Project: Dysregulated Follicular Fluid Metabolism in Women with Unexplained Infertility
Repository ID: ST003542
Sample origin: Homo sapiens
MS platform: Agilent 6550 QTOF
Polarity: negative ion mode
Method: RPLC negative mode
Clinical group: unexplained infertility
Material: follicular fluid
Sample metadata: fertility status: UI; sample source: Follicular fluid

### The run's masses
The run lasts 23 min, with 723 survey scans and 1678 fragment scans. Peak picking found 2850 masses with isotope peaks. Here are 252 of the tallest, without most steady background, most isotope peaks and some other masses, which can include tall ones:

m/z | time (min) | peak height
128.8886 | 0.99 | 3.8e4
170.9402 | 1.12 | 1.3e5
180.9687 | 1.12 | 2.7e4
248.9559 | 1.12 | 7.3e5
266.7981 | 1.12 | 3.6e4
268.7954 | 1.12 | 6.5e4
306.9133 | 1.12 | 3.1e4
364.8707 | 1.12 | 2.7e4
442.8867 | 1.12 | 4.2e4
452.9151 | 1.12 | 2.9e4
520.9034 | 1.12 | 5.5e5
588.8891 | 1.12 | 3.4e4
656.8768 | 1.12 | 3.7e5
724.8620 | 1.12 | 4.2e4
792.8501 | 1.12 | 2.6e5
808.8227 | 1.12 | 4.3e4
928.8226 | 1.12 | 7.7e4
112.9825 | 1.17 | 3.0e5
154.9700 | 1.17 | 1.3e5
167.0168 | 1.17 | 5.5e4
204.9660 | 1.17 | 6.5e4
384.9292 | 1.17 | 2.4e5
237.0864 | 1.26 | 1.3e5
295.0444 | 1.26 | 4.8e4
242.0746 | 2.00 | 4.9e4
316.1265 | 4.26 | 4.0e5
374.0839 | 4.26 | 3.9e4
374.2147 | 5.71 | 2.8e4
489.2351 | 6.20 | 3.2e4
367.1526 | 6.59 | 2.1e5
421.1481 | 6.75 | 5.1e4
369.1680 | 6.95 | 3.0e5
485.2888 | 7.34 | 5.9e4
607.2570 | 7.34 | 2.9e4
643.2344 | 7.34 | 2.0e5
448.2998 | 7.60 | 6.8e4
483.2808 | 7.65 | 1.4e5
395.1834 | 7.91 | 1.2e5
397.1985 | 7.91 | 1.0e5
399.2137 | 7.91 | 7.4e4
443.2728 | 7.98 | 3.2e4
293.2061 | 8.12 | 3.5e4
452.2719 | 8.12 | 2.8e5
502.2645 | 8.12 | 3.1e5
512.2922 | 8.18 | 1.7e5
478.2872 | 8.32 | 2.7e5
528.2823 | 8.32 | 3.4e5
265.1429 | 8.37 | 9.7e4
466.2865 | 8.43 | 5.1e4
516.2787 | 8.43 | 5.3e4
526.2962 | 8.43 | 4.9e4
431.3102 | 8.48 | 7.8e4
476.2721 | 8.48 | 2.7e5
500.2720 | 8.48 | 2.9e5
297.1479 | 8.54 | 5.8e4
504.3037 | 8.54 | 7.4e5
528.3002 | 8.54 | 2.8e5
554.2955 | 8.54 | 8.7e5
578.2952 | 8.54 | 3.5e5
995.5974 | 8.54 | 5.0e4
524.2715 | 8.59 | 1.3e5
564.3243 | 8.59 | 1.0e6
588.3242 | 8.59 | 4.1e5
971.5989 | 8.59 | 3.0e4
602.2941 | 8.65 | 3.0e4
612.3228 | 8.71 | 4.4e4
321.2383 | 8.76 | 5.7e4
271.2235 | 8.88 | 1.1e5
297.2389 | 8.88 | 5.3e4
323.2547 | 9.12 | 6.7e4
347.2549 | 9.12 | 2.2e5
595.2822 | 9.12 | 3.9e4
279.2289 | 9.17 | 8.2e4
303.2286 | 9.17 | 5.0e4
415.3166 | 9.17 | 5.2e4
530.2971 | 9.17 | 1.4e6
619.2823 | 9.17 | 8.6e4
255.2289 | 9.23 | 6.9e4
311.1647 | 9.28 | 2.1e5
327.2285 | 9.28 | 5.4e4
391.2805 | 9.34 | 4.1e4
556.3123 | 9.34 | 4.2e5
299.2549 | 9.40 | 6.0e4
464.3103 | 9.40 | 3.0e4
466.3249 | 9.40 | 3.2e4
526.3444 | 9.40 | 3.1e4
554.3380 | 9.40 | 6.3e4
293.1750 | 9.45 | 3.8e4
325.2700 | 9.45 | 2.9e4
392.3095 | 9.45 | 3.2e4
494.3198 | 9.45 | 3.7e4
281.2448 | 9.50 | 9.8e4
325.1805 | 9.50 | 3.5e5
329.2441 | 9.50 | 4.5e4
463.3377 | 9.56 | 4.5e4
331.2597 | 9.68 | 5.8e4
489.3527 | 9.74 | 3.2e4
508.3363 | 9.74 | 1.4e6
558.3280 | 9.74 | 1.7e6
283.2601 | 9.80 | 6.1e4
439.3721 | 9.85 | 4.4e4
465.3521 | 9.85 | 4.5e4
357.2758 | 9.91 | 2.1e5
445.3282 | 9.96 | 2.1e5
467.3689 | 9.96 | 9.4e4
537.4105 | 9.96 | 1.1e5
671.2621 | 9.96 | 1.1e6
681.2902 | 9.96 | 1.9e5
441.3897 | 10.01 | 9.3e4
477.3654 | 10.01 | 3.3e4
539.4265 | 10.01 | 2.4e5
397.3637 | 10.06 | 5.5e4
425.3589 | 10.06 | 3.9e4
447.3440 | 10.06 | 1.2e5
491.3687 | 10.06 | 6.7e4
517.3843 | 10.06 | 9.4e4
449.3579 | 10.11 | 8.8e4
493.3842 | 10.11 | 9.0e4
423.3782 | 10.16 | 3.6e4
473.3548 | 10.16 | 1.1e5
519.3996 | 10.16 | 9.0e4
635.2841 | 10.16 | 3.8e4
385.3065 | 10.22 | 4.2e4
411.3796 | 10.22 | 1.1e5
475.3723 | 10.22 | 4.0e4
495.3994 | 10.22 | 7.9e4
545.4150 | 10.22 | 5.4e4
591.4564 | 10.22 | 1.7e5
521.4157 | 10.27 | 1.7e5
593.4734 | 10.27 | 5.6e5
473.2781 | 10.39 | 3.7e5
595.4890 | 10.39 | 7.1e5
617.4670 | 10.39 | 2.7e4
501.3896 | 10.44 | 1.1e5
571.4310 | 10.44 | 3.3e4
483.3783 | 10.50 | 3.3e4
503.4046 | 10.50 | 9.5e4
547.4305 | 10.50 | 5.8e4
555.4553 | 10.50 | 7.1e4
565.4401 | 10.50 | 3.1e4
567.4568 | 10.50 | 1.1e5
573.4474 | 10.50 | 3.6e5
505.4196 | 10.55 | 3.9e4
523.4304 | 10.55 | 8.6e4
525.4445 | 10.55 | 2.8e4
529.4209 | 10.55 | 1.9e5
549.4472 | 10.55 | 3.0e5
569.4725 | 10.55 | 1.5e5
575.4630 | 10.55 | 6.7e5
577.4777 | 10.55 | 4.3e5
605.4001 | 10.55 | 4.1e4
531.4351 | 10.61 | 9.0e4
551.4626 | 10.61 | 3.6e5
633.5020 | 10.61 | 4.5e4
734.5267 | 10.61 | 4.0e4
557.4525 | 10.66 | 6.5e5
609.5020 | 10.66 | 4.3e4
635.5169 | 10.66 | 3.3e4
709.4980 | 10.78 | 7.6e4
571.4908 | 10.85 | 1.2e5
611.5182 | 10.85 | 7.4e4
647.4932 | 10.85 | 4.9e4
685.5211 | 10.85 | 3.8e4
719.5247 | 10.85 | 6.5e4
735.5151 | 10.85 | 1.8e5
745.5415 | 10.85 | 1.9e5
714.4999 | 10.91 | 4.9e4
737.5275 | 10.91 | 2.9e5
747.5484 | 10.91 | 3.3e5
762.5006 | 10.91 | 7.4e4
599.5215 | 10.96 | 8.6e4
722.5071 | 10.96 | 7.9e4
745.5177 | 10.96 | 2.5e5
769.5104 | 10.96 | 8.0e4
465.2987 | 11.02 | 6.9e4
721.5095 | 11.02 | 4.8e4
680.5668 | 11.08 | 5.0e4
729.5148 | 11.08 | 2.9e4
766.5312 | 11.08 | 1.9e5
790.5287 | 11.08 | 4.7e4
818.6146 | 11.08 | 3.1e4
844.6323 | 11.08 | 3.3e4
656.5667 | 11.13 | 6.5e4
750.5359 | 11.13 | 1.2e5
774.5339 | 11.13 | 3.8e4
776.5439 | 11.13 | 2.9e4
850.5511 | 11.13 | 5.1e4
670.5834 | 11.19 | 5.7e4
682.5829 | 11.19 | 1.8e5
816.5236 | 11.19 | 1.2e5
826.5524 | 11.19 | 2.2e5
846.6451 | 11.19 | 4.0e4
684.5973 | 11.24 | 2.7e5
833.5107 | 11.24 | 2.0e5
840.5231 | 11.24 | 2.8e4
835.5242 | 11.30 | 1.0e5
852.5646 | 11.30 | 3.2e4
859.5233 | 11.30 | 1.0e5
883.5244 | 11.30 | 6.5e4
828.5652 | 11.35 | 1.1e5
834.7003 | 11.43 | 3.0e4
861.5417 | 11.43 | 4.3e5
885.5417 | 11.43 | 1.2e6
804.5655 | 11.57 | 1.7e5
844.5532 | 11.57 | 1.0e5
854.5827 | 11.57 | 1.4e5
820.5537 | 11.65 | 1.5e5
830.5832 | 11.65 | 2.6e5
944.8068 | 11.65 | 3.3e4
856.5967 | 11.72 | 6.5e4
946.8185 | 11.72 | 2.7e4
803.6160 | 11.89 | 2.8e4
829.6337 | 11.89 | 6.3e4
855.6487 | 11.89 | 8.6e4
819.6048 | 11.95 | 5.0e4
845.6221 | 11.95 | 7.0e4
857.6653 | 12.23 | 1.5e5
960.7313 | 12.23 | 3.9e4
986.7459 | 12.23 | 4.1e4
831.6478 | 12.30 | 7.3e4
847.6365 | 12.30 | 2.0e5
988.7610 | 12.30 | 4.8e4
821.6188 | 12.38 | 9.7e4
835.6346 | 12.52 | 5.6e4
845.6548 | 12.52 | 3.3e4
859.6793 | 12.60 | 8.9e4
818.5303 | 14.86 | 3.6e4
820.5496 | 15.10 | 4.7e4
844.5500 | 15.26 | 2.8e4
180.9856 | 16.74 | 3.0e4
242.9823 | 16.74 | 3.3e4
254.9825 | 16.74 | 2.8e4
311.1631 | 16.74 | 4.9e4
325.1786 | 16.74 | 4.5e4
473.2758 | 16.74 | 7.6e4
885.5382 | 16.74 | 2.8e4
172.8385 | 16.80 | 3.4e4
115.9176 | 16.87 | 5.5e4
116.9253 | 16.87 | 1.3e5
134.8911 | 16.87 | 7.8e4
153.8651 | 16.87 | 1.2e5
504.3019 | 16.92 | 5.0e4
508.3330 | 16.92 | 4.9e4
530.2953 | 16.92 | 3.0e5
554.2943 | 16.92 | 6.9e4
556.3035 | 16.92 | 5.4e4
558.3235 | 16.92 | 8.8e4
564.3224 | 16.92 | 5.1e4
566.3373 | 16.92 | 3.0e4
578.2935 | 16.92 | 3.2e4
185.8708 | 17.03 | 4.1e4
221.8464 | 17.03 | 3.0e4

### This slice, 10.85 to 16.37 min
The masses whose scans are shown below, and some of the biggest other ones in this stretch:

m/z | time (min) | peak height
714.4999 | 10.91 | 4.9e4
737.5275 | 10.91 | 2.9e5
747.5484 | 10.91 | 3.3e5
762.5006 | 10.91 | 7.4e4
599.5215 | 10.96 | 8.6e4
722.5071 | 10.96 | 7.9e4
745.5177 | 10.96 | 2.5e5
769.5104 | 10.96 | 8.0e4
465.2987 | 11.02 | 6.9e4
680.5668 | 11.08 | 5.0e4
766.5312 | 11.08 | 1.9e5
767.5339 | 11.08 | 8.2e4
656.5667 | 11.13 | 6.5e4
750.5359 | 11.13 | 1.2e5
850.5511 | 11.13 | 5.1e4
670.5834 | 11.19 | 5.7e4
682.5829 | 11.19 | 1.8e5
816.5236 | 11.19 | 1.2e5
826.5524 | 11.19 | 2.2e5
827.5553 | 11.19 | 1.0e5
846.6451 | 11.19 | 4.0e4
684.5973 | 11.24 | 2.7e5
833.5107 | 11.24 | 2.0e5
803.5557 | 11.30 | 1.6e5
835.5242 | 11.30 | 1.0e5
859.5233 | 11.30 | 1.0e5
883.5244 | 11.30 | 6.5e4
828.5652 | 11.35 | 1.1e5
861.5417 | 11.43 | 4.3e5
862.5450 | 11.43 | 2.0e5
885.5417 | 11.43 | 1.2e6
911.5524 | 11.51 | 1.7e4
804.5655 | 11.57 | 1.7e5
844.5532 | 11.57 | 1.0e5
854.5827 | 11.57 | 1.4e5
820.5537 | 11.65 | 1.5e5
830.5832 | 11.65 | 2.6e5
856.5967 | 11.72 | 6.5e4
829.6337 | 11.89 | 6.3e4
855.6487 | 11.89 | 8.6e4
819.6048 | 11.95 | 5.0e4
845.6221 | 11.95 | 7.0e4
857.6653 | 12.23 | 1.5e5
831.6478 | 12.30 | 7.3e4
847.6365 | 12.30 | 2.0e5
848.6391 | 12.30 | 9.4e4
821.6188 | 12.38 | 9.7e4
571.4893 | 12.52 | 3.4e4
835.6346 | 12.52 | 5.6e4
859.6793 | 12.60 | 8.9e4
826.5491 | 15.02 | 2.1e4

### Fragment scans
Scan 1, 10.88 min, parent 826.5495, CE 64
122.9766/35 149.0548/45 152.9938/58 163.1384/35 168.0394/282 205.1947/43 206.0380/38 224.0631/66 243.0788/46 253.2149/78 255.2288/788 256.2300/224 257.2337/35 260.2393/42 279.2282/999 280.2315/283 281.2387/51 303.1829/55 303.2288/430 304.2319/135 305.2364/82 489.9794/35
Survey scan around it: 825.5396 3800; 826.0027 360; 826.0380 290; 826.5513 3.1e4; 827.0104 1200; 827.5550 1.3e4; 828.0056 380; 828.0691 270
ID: Composition C45H81NO10P-; not identified further. Some main peaks are unassigned, so the spectrum may be mixed.

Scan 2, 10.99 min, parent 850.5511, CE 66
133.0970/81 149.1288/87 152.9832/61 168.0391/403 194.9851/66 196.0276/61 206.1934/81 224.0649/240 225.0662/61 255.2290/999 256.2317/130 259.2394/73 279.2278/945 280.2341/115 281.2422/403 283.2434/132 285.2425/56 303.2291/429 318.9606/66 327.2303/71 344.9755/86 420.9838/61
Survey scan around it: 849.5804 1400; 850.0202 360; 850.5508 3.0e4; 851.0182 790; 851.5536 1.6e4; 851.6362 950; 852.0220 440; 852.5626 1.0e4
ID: Best ion formula, uncertain: C47H81NO10P-. This scan alone may not settle the call. Some main peaks are unassigned, so the spectrum may be mixed.

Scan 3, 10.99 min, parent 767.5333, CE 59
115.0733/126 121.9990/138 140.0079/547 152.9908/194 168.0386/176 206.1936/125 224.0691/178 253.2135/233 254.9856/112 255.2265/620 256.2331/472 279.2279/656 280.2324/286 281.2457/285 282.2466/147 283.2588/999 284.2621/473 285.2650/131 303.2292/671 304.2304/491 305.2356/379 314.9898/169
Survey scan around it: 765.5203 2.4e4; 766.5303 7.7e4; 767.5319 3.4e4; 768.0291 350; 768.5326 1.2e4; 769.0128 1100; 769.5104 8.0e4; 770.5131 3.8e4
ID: Best ion formula, uncertain: C43H77NO8P-. The selected precursor is its M+1 isotope peak.

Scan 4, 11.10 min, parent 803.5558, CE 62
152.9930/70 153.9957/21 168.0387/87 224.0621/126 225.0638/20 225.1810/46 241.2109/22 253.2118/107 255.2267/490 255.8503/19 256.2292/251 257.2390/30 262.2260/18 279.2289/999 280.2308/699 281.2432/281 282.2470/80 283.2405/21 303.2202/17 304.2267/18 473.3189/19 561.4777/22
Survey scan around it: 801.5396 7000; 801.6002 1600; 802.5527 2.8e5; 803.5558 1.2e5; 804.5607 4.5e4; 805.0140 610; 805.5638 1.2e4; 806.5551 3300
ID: Best ion formula, uncertain: C43H81NO10P-. The selected precursor is its M+1 isotope peak.

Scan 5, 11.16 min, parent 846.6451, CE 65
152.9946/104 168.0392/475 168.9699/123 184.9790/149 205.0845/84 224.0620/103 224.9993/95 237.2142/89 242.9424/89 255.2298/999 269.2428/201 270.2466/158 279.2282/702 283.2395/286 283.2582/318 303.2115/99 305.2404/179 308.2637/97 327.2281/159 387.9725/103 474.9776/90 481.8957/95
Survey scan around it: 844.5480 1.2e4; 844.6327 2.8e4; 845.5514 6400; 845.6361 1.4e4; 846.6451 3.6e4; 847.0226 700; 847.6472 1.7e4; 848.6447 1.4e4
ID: Not annotated.

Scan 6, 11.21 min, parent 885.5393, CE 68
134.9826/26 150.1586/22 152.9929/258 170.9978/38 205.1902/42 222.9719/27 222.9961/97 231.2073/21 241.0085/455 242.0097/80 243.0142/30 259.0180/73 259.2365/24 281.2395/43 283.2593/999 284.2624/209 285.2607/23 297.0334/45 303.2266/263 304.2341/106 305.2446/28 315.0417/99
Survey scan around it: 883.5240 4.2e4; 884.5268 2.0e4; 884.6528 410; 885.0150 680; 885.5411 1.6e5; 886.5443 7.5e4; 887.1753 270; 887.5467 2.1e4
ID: Composition C47H82O13P-; not identified further. Some main peaks are unassigned, so the spectrum may be mixed.

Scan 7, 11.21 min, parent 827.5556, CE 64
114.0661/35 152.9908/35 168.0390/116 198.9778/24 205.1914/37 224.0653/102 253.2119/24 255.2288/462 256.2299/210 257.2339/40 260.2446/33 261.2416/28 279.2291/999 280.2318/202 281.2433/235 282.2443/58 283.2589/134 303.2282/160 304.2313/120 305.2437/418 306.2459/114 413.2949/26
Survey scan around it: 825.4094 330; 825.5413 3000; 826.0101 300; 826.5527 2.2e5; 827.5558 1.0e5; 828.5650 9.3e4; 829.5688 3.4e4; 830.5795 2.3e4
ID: Composition C45H81NO10P-; not identified further. The selected precursor is its M+1 isotope peak.

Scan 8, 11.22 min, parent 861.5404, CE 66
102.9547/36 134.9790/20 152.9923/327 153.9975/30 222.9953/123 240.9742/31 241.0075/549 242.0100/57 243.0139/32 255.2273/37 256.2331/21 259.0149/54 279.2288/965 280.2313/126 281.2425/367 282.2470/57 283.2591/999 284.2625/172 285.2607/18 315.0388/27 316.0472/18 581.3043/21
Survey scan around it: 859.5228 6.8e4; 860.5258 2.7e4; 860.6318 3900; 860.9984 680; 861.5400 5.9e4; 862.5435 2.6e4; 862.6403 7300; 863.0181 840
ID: Best ion formula, uncertain: C45H82O13P-. Some main peaks are unassigned, so the spectrum may be mixed.

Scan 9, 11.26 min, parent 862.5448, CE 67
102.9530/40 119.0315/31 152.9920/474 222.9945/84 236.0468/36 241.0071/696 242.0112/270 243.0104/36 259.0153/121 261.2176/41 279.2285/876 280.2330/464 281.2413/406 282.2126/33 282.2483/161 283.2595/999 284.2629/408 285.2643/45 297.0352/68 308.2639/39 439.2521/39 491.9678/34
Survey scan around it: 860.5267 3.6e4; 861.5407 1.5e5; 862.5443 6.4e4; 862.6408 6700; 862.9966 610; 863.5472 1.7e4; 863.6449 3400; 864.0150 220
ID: Best ion formula, uncertain: C45H82O13P-. The selected precursor is its M+1 isotope peak.

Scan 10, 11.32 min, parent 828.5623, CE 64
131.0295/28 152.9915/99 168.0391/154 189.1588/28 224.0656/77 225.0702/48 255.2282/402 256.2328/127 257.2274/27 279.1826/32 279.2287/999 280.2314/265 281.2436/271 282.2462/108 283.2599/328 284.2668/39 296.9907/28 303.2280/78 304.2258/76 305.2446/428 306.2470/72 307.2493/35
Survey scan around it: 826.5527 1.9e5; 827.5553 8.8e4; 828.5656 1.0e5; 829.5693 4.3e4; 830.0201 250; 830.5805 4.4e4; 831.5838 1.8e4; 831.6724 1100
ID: Composition C45H81NO10P-; not identified further. The selected precursor is its M+2 isotope peak.

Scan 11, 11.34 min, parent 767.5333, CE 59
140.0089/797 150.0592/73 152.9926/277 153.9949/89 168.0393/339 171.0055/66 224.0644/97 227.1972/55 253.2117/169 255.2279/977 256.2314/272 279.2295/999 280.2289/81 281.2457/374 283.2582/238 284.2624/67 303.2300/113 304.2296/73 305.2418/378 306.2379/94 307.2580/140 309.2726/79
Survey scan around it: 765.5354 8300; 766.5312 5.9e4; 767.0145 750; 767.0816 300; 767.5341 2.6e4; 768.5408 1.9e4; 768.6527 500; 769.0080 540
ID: Best ion formula, uncertain: C43H77NO8P-. The selected precursor is its M+1 isotope peak.

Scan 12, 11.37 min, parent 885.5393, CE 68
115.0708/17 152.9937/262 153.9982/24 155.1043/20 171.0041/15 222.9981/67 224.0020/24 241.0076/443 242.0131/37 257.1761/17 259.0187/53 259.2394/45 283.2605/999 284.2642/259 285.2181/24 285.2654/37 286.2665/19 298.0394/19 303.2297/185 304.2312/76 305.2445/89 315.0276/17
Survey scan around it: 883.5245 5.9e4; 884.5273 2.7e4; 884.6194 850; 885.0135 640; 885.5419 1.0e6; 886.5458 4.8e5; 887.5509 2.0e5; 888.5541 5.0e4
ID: [M-H]- of PI 38:4, C47H83O13P.
Fragment ions:
- 152.9937 C3H6O5P-
- 283.2605 C18H35O2-
- 303.2297 C20H31O2-
- 305.2445 C20H33O2-

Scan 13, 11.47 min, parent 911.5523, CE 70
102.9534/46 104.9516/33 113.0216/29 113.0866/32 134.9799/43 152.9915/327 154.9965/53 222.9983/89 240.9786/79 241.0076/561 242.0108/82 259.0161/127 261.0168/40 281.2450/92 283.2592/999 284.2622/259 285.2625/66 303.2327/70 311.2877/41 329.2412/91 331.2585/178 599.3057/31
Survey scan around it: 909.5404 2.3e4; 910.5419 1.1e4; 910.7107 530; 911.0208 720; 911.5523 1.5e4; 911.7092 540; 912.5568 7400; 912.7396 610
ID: Best ion formula, uncertain: C49H82O13P-. The selected precursor is its M+2 isotope peak.

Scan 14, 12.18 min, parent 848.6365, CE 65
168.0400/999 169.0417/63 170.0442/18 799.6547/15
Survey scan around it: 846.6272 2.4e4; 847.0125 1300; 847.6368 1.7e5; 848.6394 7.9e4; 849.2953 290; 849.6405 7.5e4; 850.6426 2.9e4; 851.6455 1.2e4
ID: Best ion formula, uncertain: C46H91NO10P-.

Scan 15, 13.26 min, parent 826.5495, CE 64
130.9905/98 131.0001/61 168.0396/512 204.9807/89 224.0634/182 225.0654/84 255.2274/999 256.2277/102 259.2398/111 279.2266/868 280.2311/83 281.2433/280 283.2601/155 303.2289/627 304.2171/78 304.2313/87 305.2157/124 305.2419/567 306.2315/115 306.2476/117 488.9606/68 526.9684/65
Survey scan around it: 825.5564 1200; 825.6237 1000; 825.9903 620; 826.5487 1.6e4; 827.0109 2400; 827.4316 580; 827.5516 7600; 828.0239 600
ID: Composition C45H81NO10P-; not identified further.

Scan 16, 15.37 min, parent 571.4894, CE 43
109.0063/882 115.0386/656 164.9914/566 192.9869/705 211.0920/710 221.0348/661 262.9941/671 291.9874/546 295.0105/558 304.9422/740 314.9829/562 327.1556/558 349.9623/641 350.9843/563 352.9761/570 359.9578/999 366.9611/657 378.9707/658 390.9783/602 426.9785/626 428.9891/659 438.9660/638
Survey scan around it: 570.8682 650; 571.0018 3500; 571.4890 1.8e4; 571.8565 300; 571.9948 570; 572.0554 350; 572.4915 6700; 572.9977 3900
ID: Best ion formula, uncertain: C34H67O6-. Some main peaks are unassigned, so the spectrum may be mixed.

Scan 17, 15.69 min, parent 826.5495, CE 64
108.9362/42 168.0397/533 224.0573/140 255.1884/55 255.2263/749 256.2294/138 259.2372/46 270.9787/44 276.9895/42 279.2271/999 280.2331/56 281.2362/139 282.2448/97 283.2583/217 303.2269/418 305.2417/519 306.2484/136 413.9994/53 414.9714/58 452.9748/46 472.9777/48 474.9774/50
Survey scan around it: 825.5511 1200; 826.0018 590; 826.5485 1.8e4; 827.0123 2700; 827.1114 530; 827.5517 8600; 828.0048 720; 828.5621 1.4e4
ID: Composition C45H81NO10P-; not identified further.

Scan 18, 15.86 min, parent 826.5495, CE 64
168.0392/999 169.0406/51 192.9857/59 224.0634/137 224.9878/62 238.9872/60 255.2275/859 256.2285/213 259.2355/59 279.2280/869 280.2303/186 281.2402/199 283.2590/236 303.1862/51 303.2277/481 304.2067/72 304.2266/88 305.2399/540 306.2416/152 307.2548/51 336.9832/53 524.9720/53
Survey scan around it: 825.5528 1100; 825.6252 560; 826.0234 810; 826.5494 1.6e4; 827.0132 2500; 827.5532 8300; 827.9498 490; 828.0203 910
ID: Composition C45H81NO10P-; not identified further.

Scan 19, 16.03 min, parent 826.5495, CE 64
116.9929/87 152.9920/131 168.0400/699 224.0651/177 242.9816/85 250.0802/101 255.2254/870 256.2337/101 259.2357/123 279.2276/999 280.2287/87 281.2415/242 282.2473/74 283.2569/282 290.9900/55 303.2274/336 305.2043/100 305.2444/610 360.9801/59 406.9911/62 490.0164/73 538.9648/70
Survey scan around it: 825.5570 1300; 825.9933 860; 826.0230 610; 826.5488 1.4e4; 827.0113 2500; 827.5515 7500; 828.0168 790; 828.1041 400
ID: Composition C45H81NO10P-; not identified further.

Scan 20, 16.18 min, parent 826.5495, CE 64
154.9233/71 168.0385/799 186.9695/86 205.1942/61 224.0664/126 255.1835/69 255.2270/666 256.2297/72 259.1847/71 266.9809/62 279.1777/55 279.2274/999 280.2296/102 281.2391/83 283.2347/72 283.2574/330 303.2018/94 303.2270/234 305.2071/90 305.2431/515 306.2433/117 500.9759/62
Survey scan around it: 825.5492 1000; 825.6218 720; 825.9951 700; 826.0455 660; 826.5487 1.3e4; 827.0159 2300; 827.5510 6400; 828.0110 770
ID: Composition C45H81NO10P-; not identified further.

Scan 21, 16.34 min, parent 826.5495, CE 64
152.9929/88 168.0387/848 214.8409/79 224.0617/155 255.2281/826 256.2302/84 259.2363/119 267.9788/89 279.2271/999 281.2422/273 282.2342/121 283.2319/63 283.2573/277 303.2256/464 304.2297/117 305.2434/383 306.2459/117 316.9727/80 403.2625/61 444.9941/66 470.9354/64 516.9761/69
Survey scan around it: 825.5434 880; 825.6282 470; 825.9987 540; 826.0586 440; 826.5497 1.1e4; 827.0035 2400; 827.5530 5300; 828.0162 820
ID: Composition C45H81NO10P-; not identified further.

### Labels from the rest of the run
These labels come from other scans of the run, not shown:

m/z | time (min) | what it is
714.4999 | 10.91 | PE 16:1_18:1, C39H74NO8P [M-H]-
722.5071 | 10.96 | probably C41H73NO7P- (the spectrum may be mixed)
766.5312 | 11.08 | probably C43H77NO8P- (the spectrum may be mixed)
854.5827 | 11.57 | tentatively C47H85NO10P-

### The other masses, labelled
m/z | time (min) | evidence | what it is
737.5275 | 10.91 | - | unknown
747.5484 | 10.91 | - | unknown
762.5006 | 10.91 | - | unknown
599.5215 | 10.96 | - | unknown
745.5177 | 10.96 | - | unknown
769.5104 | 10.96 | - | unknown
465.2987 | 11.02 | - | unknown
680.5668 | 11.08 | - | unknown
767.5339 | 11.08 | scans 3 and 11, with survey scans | probably an isotope peak of 766.5312
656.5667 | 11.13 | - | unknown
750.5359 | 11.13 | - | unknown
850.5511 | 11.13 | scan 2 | tentatively C47H81NO10P- (the spectrum may be mixed)
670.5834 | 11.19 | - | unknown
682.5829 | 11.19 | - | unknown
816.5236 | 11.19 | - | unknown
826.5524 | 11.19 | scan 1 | probably C45H81NO10P- (the spectrum may be mixed)
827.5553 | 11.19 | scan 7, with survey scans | probably an isotope peak of 826.5524
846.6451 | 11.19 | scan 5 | unknown
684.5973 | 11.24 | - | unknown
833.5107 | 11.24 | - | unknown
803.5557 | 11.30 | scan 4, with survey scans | probably an isotope peak of 802.5528
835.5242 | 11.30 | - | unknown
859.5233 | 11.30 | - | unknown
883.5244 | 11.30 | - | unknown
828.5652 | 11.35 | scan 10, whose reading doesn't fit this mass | unknown
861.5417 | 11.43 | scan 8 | tentatively C45H82O13P- (the spectrum may be mixed)
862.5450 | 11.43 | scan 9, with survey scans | probably an isotope peak of 861.5417
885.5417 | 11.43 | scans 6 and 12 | PI 38:4, C47H83O13P [M-H]-
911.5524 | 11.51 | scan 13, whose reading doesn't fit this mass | unknown
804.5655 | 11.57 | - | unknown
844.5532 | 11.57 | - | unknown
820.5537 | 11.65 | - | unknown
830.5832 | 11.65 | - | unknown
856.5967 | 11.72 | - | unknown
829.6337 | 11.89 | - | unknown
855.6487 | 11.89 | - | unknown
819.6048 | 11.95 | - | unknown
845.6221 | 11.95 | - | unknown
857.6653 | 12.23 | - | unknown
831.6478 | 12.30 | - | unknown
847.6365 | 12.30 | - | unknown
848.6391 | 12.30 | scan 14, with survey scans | probably an isotope peak of 847.6365, and not the ion that its scan alone suggests
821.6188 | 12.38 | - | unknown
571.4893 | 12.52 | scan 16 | tentatively C34H67O6- (the spectrum may be mixed)
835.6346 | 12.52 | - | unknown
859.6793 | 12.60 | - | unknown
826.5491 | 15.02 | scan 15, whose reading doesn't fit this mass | unknown